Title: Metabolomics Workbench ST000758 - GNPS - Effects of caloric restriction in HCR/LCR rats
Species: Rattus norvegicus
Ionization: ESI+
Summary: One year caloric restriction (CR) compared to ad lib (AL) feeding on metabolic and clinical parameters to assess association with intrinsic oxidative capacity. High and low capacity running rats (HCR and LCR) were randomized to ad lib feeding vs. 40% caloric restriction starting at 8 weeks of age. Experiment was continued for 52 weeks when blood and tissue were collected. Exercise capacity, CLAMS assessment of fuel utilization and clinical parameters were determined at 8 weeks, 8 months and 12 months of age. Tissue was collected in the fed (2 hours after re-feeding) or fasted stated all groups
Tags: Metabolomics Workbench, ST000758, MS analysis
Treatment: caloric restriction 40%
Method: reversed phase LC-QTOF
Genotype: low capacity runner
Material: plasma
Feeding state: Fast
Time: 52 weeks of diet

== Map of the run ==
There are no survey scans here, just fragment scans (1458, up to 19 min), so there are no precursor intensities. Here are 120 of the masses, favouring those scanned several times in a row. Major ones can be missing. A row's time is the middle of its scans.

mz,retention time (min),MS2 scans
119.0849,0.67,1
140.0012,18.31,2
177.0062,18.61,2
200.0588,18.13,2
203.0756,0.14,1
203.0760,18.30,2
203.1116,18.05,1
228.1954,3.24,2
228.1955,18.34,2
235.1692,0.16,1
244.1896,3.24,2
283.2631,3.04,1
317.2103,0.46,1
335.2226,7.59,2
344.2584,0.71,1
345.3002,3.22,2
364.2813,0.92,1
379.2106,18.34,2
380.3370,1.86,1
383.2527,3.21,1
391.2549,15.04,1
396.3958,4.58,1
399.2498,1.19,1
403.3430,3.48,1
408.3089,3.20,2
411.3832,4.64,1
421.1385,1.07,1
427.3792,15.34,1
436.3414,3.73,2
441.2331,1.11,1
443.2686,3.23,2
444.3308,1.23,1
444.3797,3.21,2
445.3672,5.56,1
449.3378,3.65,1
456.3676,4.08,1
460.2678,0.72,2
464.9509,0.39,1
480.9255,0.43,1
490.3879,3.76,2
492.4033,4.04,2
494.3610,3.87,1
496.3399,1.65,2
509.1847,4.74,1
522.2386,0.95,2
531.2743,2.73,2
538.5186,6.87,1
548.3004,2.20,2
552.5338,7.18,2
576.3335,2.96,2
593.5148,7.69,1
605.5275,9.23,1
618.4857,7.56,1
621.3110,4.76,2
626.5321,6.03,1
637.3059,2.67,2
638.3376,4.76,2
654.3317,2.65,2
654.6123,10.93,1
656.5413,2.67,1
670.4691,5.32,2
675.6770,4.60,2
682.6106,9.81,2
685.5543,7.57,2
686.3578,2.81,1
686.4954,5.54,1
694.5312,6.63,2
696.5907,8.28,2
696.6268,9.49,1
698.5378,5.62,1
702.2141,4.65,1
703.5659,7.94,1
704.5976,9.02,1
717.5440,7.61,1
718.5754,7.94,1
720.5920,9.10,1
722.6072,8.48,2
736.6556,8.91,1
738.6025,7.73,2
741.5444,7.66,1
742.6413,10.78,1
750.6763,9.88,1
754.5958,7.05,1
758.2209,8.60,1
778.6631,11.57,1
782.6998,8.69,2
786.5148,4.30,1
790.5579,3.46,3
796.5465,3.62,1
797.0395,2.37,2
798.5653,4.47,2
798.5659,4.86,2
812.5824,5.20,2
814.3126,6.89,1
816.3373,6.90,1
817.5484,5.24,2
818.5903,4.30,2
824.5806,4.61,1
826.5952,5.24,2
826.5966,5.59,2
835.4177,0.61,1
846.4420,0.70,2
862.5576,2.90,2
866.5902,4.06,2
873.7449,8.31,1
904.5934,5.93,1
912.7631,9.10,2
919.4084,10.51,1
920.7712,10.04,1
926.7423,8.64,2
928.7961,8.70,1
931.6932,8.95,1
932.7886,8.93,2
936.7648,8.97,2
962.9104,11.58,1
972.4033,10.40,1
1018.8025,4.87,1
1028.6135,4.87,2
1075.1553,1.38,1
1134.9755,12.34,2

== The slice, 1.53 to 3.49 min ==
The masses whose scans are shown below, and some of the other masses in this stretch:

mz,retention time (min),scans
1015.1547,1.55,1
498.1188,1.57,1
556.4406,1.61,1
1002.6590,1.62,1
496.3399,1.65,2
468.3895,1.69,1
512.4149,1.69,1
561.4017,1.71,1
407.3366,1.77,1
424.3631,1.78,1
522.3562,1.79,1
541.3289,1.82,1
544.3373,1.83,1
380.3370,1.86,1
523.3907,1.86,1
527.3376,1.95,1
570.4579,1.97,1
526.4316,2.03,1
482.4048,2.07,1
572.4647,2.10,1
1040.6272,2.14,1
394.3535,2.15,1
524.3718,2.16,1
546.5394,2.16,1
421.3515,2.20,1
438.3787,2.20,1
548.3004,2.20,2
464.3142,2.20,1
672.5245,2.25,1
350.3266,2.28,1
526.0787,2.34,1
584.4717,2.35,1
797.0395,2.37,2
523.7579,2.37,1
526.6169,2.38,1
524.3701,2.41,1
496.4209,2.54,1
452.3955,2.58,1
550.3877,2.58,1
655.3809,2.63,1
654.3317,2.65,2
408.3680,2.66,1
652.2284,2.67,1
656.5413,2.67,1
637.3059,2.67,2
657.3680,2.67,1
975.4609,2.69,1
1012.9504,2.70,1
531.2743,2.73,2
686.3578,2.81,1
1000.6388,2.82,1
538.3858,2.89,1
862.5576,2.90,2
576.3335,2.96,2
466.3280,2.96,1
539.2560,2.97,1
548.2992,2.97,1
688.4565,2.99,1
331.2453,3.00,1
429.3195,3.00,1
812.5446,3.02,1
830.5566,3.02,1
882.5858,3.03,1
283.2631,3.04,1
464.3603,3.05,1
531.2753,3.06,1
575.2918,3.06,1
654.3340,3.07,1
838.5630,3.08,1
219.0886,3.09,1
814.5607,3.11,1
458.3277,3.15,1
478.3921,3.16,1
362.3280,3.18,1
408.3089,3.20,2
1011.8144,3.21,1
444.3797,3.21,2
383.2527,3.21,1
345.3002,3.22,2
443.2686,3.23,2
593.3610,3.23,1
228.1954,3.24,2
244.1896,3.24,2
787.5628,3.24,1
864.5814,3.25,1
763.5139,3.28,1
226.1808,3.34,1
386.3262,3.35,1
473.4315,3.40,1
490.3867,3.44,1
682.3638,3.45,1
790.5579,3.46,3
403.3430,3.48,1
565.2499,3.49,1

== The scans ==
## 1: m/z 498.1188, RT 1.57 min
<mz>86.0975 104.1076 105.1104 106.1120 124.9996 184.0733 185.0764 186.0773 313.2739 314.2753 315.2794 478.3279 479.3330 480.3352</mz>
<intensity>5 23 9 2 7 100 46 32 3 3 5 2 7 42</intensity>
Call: Low-mass fragments fit 104.1076 C5H14NO+, 86.0975 C5H12N+. No formula scored well. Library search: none.

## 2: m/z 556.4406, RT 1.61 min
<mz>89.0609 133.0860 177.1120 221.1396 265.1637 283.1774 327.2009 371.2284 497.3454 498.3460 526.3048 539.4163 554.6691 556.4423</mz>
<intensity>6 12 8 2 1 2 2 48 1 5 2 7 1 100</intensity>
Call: [M+NH4]+ of C28H58O9; probably Octaethylene glycol monododecyl ether, CCCCCCCCCCCCOCCOCCOCCOCCOCCOCCOCCOCCO or a near isomer. Likely class: Organooxygen compounds.
Fragment ions: 556.4423 C28H62NO9+ (precursor) | 539.4163 C28H59O9+ (NH3 lost) | 371.2284 C16H35O9+ | 327.2009 C14H31O8+ | 221.1396 C10H21O5+ | 177.1120 C8H17O4+ | 133.0860 C6H13O3+

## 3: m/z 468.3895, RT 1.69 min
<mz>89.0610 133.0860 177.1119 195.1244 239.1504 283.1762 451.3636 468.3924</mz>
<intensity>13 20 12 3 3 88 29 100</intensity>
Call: Ion C24H54NO7+, likely [M+NH4]+ of C24H50O7; structure open. Likely class: Organooxygen compounds.
Fragment ions: 468.3924 C24H54NO7+ (precursor) | 451.3636 C24H51O7+ (NH3 lost) | 283.1762 C12H27O7+
Structure candidates for C24H50O7 [M+NH4]+, most likely first: 45% Hexaethylene glycol monododecyl ether, CCCCCCCCCCCCOCCOCCOCCOCCOCCOCCO | 4% CCCCCCCCCCC(C)OCCOCCOCCOCCOCCOCCO (in silico) | 3% CCCCCCCC(CCCC)OCCOCCOCCOCCOCCOCCO | 48% other

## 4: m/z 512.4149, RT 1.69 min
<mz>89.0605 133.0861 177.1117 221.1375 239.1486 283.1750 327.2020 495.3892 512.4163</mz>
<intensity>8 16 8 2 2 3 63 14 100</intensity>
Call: Ion C26H58NO8+, likely [M+NH4]+ of C26H54O8; structure open.
Fragment ions: 512.4163 C26H58NO8+ (precursor) | 495.3892 C26H55O8+ (NH3 lost) | 327.2020 C14H31O8+ | 283.1750 C12H27O7+ | 177.1117 C8H17O4+ | 133.0861 C6H13O3+ | 89.0605 C4H9O2+
Structure candidates for C26H54O8 [M+NH4]+, most likely first: 18% Dodecylheptaglycol, CCCCCCCCCCCCOCCOCCOCCOCCOCCOCCOCCO | 7% CCCCCCCCCCC(C)OCCOCCOCCOCCOCCOCCOCCO (in silico) | 6% CCCCCCCC(CCCC)OCCOCCOCCOCCOCCOCCOCCO | 69% other

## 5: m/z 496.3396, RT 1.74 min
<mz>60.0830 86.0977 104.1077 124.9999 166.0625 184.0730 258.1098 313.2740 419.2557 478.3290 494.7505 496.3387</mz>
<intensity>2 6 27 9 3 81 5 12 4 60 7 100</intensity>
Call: lysophosphatidylcholine; LPC 16:0; C24H50NO7P; [M+H]+.
Fragment ions: 496.3387 C24H51NO7P+ (precursor) | 478.3290 C24H49NO6P+ (H2O lost) | 419.2557 C21H40O6P+ | 313.2740 C19H37O3+ | 258.1098 C8H21NO6P+ | 184.0730 C5H15NO4P+ | 166.0625 C5H13NO3P+ | 124.9999 C2H6O4P+ | 104.1077 C5H14NO+

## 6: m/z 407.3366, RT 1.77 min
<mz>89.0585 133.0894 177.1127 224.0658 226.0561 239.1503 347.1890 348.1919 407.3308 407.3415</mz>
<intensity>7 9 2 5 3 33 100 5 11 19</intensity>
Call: Ion C22H47O6+, likely [M+H]+ of C22H46O6; structure open. Some main peaks are unassigned, so the spectrum may be mixed.

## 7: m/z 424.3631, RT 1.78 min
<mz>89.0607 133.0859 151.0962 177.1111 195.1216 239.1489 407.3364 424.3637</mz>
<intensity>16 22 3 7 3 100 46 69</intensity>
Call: Appears at about the same time as scan 6, and the two masses fit one molecule, C22H46O6, as [M+H]+ there and [M+NH4]+ here. [M+NH4]+ of C22H46O6; probably Laureth-5, CCCCCCCCCCCCOCCOCCOCCOCCOCCO or a near isomer.
Fragment ions: 424.3637 C22H50NO6+ (precursor) | 407.3364 C22H47O6+ (NH3 lost) | 239.1489 C10H23O6+

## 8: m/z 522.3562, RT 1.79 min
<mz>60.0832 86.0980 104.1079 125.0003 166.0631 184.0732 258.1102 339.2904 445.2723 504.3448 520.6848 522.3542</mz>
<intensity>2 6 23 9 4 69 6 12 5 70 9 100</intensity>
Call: Lipid: LPC 18:1 (C26H52NO7P, [M+H]+).
Fragment ions: 522.3542 C26H53NO7P+ (precursor) | 504.3448 C26H51NO6P+ (H2O lost) | 445.2723 C23H42O6P+ | 339.2904 C21H39O3+ | 258.1102 C8H21NO6P+ | 184.0732 C5H15NO4P+ | 166.0631 C5H13NO3P+ | 125.0003 C2H6O4P+ | 104.1079 C5H14NO+

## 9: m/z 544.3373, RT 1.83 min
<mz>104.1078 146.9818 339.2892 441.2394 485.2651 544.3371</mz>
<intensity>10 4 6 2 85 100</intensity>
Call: Appears at about the same time as scan 8, and together they fit one molecule, C26H52NO7P, as [M+H]+ there and [M+Na]+ here. The ion is then C26H52NNaO7P+.
Fragment ions: 544.3371 C26H52NNaO7P+ (precursor) | 485.2651 C23H43NaO7P+ (C3H9N lost) | 146.9818 C2H5NaO4P+ | 104.1078 C5H14NO+

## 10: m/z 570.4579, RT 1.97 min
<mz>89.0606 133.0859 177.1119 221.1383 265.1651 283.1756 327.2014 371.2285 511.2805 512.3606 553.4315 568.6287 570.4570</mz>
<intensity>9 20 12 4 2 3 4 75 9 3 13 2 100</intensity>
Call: Ion C29H64NO9+, likely [M+NH4]+ of C29H60O9; structure open.
Fragment ions: 570.4570 C29H64NO9+ (precursor) | 553.4315 C29H61O9+ (NH3 lost) | 371.2285 C16H35O9+ | 327.2014 C14H31O8+ | 283.1756 C12H27O7+ | 221.1383 C10H21O5+ | 177.1119 C8H17O4+ | 133.0859 C6H13O3+ | 89.0606 C4H9O2+
Structure candidates for C29H60O9 [M+NH4]+, most likely first: 23% CCCCCCCCCCCC(C)OCCOCCOCCOCCOCCOCCOCCOCCO | 6% CCCCCCCCCCCCCOCCOCCOCCOCCOCCOCCOCCOCCO | 3% CCCCCCC(CCCCCC)OCCOCCOCCOCCOCCOCCOCCOCCO (in silico) | 68% other

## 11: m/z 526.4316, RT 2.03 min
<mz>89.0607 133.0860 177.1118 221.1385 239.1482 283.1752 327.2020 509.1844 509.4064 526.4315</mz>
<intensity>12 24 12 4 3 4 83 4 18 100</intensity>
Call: Ion C27H60NO8+, likely [M+NH4]+ of C27H56O8; structure open. Likely class: Organooxygen compounds.
Fragment ions: 526.4315 C27H60NO8+ (precursor) | 509.4064 C27H57O8+ (NH3 lost) | 327.2020 C14H31O8+ | 283.1752 C12H27O7+

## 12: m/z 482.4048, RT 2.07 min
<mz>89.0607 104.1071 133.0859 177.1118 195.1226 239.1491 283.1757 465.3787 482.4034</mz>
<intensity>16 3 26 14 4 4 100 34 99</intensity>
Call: Ion C25H56NO7+, likely [M+NH4]+ of C25H52O7; structure open.
Fragment ions: 482.4034 C25H56NO7+ (precursor) | 465.3787 C25H53O7+ (NH3 lost) | 283.1757 C12H27O7+ | 239.1491 C10H23O6+
Structure candidates for C25H52O7 [M+NH4]+, most likely first: 22% CCCCCCCCCCCCCOCCOCCOCCOCCOCCOCCO | 10% CCCCCCCCCCCC(C)OCCOCCOCCOCCOCCOCCO (in silico) | 68% other

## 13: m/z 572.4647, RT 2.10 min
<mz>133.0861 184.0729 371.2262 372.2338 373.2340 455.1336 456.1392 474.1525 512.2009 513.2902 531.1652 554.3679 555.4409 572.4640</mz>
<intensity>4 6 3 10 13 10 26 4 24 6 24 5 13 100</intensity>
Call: Neutral losses: NH3 to 555.4409. No formula scored well. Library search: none.

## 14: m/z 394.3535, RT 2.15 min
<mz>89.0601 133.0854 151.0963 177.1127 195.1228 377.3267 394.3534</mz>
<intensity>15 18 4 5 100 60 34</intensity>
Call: Ion C21H48NO5+, likely [M+NH4]+ of C21H44O5; structure open. Likely class: Organooxygen compounds.
Fragment ions: 394.3534 C21H48NO5+ (precursor) | 377.3267 C21H45O5+ (NH3 lost) | 195.1228 C8H19O5+ | 151.0963 C6H15O4+
Structure candidates for C21H44O5 [M+NH4]+, most likely first: 26% 2-[2-[2-(2-tridecoxyethoxy)ethoxy]ethoxy]ethanol, CCCCCCCCCCCCCOCCOCCOCCOCCO | 3% 2-[2-[2-[2-(11-methyldodecoxy)ethoxy]ethoxy]ethoxy]ethanol, CC(C)CCCCCCCCCCOCCOCCOCCOCCO | 71% other

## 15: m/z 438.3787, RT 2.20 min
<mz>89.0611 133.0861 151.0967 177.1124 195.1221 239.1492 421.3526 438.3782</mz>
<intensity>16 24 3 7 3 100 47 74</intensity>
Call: Ion C23H52NO6+, likely [M+NH4]+ of C23H48O6; structure open. Likely class: Organooxygen compounds.
Fragment ions: 438.3782 C23H52NO6+ (precursor) | 421.3526 C23H49O6+ (NH3 lost) | 239.1492 C10H23O6+
Structure candidates for C23H48O6 [M+NH4]+, most likely first: 20% 2-[2-[2-[2-(2-tridecoxyethoxy)ethoxy]ethoxy]ethoxy]ethanol, CCCCCCCCCCCCCOCCOCCOCCOCCOCCO | 8% CCCCCCCCCCCC(C)OCCOCCOCCOCCOCCO (in silico) | 3% CC(C)CC(C)CCCC(C)CCOCCOCCOCCOCCOCCO | 69% other

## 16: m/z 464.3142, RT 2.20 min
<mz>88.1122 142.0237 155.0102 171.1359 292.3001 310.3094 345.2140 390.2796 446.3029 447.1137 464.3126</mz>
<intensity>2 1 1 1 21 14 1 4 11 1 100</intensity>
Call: Lipid LPE O-18:2 (C23H46NO6P, [M+H]+); chains and positions are not fixed.
Fragment ions: 464.3126 C23H47NO6P+ (precursor) | 446.3029 C23H45NO5P+ (H2O lost) | 390.2796 C20H41NO4P+ (C3H6O2 lost) | 310.3094 C20H40NO+ | 292.3001 C20H38N+ | 155.0102 C3H8O5P+ | 88.1122 C5H14N+

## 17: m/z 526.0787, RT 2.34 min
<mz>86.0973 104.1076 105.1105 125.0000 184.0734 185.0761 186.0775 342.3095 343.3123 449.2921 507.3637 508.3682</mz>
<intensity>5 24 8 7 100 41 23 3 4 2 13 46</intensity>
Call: Low-mass fragments fit 104.1076 C5H14NO+, 86.0973 C5H12N+. No formula scored well. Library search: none.

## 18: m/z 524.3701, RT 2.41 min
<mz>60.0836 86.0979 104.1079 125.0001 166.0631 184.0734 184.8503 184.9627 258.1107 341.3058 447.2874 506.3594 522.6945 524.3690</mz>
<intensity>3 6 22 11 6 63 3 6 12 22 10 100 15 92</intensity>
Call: Level 3: LPC 18:0 | C26H54NO7P | [M+H]+. Branching and the place of the chain on the backbone are not determined.
Fragment ions: 524.3690 C26H55NO7P+ (precursor) | 506.3594 C26H53NO6P+ (H2O lost) | 447.2874 C23H44O6P+ | 341.3058 C21H41O3+ | 258.1107 C8H21NO6P+ | 184.0734 C5H15NO4P+ | 166.0631 C5H13NO3P+ | 125.0001 C2H6O4P+ | 104.1079 C5H14NO+

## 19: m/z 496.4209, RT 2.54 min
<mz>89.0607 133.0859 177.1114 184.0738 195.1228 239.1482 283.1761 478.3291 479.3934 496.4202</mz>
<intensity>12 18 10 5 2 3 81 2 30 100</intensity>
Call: Ion C26H58NO7+, likely [M+NH4]+ of C26H54O7; structure open.
Fragment ions: 496.4202 C26H58NO7+ (precursor) | 479.3934 C26H55O7+ (NH3 lost) | 283.1761 C12H27O7+

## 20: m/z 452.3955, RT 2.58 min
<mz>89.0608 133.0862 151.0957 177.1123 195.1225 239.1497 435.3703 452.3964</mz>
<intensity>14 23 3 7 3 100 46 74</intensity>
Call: Ion C24H54NO6+, likely [M+NH4]+ of C24H50O6; structure open.
Fragment ions: 452.3964 C24H54NO6+ (precursor) | 435.3703 C24H51O6+ (NH3 lost) | 239.1497 C10H23O6+
Structure candidates for C24H50O6 [M+NH4]+, most likely first: 43% CCCCCCCCCCCCCCOCCOCCOCCOCCOCCO | 5% CCCCCCCCCCCCC(C)OCCOCCOCCOCCOCCO (in silico) | 52% other

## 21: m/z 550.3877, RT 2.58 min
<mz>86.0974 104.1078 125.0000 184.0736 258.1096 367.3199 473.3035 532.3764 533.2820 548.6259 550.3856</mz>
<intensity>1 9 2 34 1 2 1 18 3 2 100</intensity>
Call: [M+H]+ of LPC 20:1, C28H56NO7P (rule-based lipid annotation). The chain is known only by its carbons and double bonds.
Fragment ions: 550.3856 C28H57NO7P+ (precursor) | 532.3764 C28H55NO6P+ (H2O lost) | 367.3199 C23H43O3+ | 184.0736 C5H15NO4P+ | 125.0000 C2H6O4P+ | 104.1078 C5H14NO+

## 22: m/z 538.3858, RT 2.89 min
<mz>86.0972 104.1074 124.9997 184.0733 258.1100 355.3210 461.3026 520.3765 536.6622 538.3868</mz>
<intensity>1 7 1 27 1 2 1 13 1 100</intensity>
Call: Level 3: LPC 19:0 | C27H56NO7P | [M+H]+.
Fragment ions: 538.3868 C27H57NO7P+ (precursor) | 520.3765 C27H55NO6P+ (H2O lost) | 355.3210 C22H43O3+ | 184.0733 C5H15NO4P+ | 124.9997 C2H6O4P+ | 104.1074 C5H14NO+

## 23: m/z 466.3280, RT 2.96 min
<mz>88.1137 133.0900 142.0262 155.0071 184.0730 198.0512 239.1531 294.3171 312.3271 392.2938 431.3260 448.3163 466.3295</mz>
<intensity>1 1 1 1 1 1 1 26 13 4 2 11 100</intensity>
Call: Ion C23H49NO6P+, likely [M+H]+ of C23H48NO6P; structure open.
Fragment ions: 466.3295 C23H49NO6P+ (precursor) | 392.2938 C20H43NO4P+ (C3H6O2 lost) | 312.3271 C20H42NO+ | 294.3171 C20H40N+

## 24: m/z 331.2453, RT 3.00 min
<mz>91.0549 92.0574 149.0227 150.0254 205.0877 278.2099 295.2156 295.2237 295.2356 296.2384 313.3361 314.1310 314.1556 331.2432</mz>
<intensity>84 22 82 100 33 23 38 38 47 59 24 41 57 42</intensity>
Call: Neutral losses: 2 H2O to 295.2237. Low-mass fragments fit 91.0549 C7H7+. No formula scored well. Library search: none.

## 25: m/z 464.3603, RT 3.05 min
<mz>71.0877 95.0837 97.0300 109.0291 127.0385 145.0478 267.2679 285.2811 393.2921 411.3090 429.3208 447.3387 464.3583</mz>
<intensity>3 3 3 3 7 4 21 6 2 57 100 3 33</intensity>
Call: Ion C24H50NO7+, likely [M+NH4]+ of C24H46O7; structure open.
Fragment ions: 464.3583 C24H50NO7+ (precursor) | 429.3208 C24H45O6+ (H2O + NH3 lost) | 411.3090 C24H43O5+ (2 H2O + NH3 lost) | 267.2679 C18H35O+ | 127.0385 C6H7O3+
Structure candidates for C24H46O7 [M+NH4]+, most likely first: 21% CCCCCCCCCCCCCCCCCC(=O)OCC1OC(O)C(O)C(O)C1O | 5% CCCCCCCCCCCCCCCCCC(=O)OC1C(O)OC(CO)C(O)C1O | 4% CCCCCCCCCCCCCCCCCC(=O)OC1C(O)C(O)OC(CO)C1O | 4% CCCCCCCCCCCCCCCCCC(=O)OC1C(O)C(O)C(O)C(O)C1O | 3% CCCCCCCCCCCCCCCCCC(=O)OCC(O)C(O)C(O)C(O)C=O | 63% other

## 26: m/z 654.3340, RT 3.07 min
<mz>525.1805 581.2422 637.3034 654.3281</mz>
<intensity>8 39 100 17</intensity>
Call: [M+NH4]+ of C33H50O8P2; best candidate, uncertain: CC(C)(C)c1ccc(OP2(=O)OCC3(CO2)COP(=O)(Oc2ccc(C(C)(C)C)cc2C(C)(C)C)OC3)c(C(C)(C)C)c1.
Fragment ions: 654.3281 C33H54NO8P2+ (precursor) | 637.3034 C33H51O8P2+ (NH3 lost) | 581.2422 C29H43O8P2+ (C4H11N lost) | 525.1805 C25H35O8P2+
Structure candidates for C33H50O8P2 [M+NH4]+, most likely first: 63% CC(C)(C)c1ccc(OP2(=O)OCC3(CO2)COP(=O)(Oc2ccc(C(C)(C)C)cc2C(C)(C)C)OC3)c(C(C)(C)C)c1 | 37% other

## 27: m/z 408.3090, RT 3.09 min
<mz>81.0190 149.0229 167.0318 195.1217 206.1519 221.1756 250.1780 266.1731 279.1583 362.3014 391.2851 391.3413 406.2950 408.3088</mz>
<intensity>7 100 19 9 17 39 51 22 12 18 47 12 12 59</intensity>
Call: Ion C24H42NO4+, likely [M+NH4]+ of C24H38O4; structure open.
Fragment ions: 408.3088 C24H42NO4+ (precursor) | 391.2851 C24H39O4+ (NH3 lost) | 279.1583 C16H23O4+ | 221.1756 C11H25O4+ | 149.0229 C8H5O3+

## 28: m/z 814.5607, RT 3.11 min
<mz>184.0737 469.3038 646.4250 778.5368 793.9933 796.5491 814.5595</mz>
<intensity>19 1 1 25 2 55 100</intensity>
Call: Best ion formula, uncertain: C44H81NO10P+. Likely class: Glycerophospholipids.
Fragment ions: 814.5595 C44H81NO10P+ (precursor) | 796.5491 C44H79NO9P+ (H2O lost) | 778.5368 C44H77NO8P+ (2 H2O lost) | 184.0737 C5H15NO4P+

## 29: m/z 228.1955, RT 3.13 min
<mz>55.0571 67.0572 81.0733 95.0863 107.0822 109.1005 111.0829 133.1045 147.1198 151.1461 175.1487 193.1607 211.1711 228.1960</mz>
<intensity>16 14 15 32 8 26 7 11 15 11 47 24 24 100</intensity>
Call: The ion is C13H26NO2+.

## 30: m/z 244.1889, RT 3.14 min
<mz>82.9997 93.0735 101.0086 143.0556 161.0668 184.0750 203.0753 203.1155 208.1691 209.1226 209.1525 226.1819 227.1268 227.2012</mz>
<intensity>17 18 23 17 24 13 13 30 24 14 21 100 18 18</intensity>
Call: Best ion formula, uncertain: C13H26NO3+. A better scan would help confirm this.

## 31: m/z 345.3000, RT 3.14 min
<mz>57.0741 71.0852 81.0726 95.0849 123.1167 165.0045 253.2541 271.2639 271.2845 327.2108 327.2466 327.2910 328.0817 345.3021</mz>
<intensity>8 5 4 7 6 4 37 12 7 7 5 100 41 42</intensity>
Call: Ion C20H41O4+, likely [M+H]+ of C20H40O4; structure open. Likely class: Glycerolipids. A better scan would help confirm this.
Fragment ions: 345.3021 C20H41O4+ (precursor) | 327.2910 C20H39O3+ (H2O lost) | 271.2639 C17H35O2+ (C3H6O2 lost) | 253.2541 C17H33O+ (C3H8O3 lost) | 123.1167 C9H15+ | 95.0849 C7H11+ | 71.0852 C5H11+

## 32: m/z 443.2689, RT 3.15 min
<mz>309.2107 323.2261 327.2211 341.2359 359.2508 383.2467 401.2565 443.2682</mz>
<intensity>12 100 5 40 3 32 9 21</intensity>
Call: Neutral losses: C2H4O2 to 383.2467. Tentative formulas, best first: C20H45O6P2+ 0.20. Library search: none.

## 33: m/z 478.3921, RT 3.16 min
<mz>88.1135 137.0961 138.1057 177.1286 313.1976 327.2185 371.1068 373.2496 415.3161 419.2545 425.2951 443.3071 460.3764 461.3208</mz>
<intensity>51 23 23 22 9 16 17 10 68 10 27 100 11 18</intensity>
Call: Best ion formula, uncertain: C29H52NO4+. A better scan would help confirm this.

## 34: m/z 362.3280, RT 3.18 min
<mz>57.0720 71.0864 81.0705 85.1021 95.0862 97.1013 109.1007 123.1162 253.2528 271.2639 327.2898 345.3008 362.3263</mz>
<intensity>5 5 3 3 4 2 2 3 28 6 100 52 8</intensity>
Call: Elutes with scan 31, and together they fit one molecule, C20H40O4, as [M+H]+ there and [M+NH4]+ here. Likely the lipid MG 17:0 (C20H40O4, [M+NH4]+).
Fragment ions: 362.3263 C20H44NO4+ (precursor) | 345.3008 C20H41O4+ (NH3 lost) | 327.2898 C20H39O3+ (H2O + NH3 lost) | 271.2639 C17H35O2+ (C3H9NO2 lost) | 253.2528 C17H33O+ | 71.0864 C5H11+

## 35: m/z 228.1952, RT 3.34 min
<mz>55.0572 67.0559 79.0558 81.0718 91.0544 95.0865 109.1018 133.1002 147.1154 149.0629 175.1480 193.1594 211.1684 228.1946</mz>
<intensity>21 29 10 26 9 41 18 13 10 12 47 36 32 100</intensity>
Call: The ion is C13H26NO2+.
Fragment ions: 228.1946 C13H26NO2+ (precursor) | 211.1684 C13H23O2+ (NH3 lost) | 193.1594 C13H21O+ (H2O + NH3 lost) | 175.1480 C13H19+ (2 H2O + NH3 lost) | 109.1018 C8H13+ | 95.0865 C7H11+ | 91.0544 C7H7+

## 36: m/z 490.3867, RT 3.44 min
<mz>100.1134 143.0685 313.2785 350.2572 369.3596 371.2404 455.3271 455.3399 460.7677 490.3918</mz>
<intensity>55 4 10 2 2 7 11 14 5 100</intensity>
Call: Best ion formula, uncertain: C30H52NO4+. A better scan would help confirm this.

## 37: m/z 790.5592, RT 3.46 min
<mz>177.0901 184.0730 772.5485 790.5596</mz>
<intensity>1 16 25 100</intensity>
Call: Best ion formula, uncertain: C42H81NO10P+.
Fragment ions: 790.5596 C42H81NO10P+ (precursor) | 772.5485 C42H79NO9P+ (H2O lost) | 184.0730 C5H15NO4P+

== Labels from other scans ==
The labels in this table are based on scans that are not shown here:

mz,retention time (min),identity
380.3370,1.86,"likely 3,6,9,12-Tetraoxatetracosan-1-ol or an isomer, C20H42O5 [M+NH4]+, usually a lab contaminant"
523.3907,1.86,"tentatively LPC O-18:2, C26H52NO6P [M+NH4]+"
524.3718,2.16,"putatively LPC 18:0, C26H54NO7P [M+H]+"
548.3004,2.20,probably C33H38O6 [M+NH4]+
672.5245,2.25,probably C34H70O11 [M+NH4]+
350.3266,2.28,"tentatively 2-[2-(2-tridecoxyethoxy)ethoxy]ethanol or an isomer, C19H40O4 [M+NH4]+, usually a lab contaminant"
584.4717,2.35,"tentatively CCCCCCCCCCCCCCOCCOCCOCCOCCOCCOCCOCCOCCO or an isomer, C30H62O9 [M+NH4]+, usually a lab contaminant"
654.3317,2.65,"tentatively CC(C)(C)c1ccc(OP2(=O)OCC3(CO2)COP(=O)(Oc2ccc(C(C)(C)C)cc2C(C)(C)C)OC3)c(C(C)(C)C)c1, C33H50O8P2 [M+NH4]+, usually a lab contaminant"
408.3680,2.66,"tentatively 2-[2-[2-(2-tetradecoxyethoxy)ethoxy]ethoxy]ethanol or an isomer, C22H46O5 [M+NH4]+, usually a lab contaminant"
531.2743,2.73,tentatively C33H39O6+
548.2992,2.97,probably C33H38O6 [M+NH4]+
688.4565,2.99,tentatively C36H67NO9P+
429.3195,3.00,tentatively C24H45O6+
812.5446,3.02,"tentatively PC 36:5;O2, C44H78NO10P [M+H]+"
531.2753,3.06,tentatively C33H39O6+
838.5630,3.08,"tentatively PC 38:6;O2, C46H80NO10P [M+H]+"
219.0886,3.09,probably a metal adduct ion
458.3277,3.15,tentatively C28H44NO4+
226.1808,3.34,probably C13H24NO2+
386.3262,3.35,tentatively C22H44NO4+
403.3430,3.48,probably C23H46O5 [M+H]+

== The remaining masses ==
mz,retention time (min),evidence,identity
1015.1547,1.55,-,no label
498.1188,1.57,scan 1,no label
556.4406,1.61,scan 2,"likely Octaethylene glycol monododecyl ether or an isomer, C28H58O9 [M+NH4]+, usually a lab contaminant"
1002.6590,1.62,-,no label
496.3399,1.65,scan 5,"LPC 16:0, C24H50NO7P [M+H]+"
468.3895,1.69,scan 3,"probably C24H50O7 [M+NH4]+, in a PEG-type series, so probably a contaminant"
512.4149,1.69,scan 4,"probably C26H54O8 [M+NH4]+, in a PEG-type series, so probably a contaminant"
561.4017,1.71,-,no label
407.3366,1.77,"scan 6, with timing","probably [M+H]+ of the molecule that gives 424.3631 (likely Laureth-5 or an isomer), usually a lab contaminant"
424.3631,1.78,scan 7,"likely Laureth-5 or an isomer, C22H46O6 [M+NH4]+, usually a lab contaminant"
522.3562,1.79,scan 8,"LPC 18:1, C26H52NO7P [M+H]+"
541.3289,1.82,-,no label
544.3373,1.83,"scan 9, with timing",probably [M+Na]+ of the molecule that gives 522.3562 (LPC 18:1)
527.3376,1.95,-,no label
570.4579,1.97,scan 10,"probably C29H60O9 [M+NH4]+, in a PEG-type series, so probably a contaminant"
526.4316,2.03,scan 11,"probably C27H56O8 [M+NH4]+, in a PEG-type series, so probably a contaminant"
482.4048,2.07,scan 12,"probably C25H52O7 [M+NH4]+, in a PEG-type series, so probably a contaminant"
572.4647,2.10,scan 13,no label
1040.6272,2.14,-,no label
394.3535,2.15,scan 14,"probably C21H44O5 [M+NH4]+, in a PEG-type series, so probably a contaminant"
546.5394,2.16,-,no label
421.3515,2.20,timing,"probably [M+H]+ of the molecule that gives 438.3787 (C23H48O6), in a PEG-type series, so probably a contaminant"
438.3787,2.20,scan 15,"probably C23H48O6 [M+NH4]+, in a PEG-type series, so probably a contaminant"
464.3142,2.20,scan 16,"LPE O-18:2, C23H46NO6P [M+H]+"
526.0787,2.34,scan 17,no label
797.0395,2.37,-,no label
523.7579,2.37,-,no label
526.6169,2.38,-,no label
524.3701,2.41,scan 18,"LPC 18:0, C26H54NO7P [M+H]+"
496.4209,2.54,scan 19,"probably C26H54O7 [M+NH4]+, in a PEG-type series, so probably a contaminant"
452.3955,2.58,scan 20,"probably C24H50O6 [M+NH4]+, in a PEG-type series, so probably a contaminant"
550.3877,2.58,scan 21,"LPC 20:1, C28H56NO7P [M+H]+"
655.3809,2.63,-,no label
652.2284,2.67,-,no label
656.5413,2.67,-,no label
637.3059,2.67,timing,"probably [M+H]+ of the molecule that gives 654.3317 (C33H50O8P2), usually a lab contaminant"
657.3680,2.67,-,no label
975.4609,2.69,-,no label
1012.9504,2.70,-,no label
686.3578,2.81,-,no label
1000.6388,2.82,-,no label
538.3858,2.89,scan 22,"LPC 19:0, C27H56NO7P [M+H]+"
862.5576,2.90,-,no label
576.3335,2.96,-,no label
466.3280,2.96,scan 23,probably C23H48NO6P [M+H]+
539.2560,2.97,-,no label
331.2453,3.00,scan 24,no label
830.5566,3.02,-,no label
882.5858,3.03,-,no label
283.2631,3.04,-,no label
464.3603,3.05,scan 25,probably C24H46O7 [M+NH4]+
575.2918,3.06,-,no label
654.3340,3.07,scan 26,"tentatively CC(C)(C)c1ccc(OP2(=O)OCC3(CO2)COP(=O)(Oc2ccc(C(C)(C)C)cc2C(C)(C)C)OC3)c(C(C)(C)C)c1, C33H50O8P2 [M+NH4]+, usually a lab contaminant"
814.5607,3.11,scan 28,tentatively C44H81NO10P+
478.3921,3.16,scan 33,tentatively C29H52NO4+
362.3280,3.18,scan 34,"likely MG 17:0, C20H40O4 [M+NH4]+"
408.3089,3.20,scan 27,probably C24H38O4 [M+NH4]+
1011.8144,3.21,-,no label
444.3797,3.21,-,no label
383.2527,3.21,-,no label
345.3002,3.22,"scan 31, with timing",probably [M+H]+ of the molecule that gives 362.3280 (likely MG 17:0)
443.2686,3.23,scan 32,no label
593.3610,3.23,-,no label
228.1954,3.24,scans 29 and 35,probably C13H26NO2+
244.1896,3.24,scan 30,tentatively C13H26NO3+
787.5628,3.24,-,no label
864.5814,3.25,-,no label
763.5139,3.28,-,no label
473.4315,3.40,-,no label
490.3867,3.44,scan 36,tentatively C30H52NO4+
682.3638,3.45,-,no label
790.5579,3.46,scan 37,tentatively C42H81NO10P+
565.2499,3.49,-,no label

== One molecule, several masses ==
- At 1.78 min, 2 masses probably come from one molecule, likely Laureth-5 or an isomer (C22H46O6), usually a lab contaminant: 424.3631 [M+NH4]+ and 407.3366 [M+H]+.
- At 1.79 min, 2 masses probably come from one molecule, LPC 18:1 (C26H52NO7P): 522.3562 [M+H]+ and 544.3373 [M+Na]+.
- At 2.20 min, 2 masses probably come from one molecule, C23H48O6, in a PEG-type series, so probably a contaminant: 438.3787 [M+NH4]+ and 421.3515 [M+H]+.
- At 2.65 min, 2 masses probably come from one molecule, tentatively CC(C)(C)c1ccc(OP2(=O)OCC3(CO2)COP(=O)(Oc2ccc(C(C)(C)C)cc2C(C)(C)C)OC3)c(C(C)(C)C)c1 (C33H50O8P2), usually a lab contaminant: 654.3317 [M+NH4]+ and 637.3059 [M+H]+.
- At 3.18 min, 2 masses probably come from one molecule, likely MG 17:0 (C20H40O4): 362.3280 [M+NH4]+ and 345.3002 [M+H]+.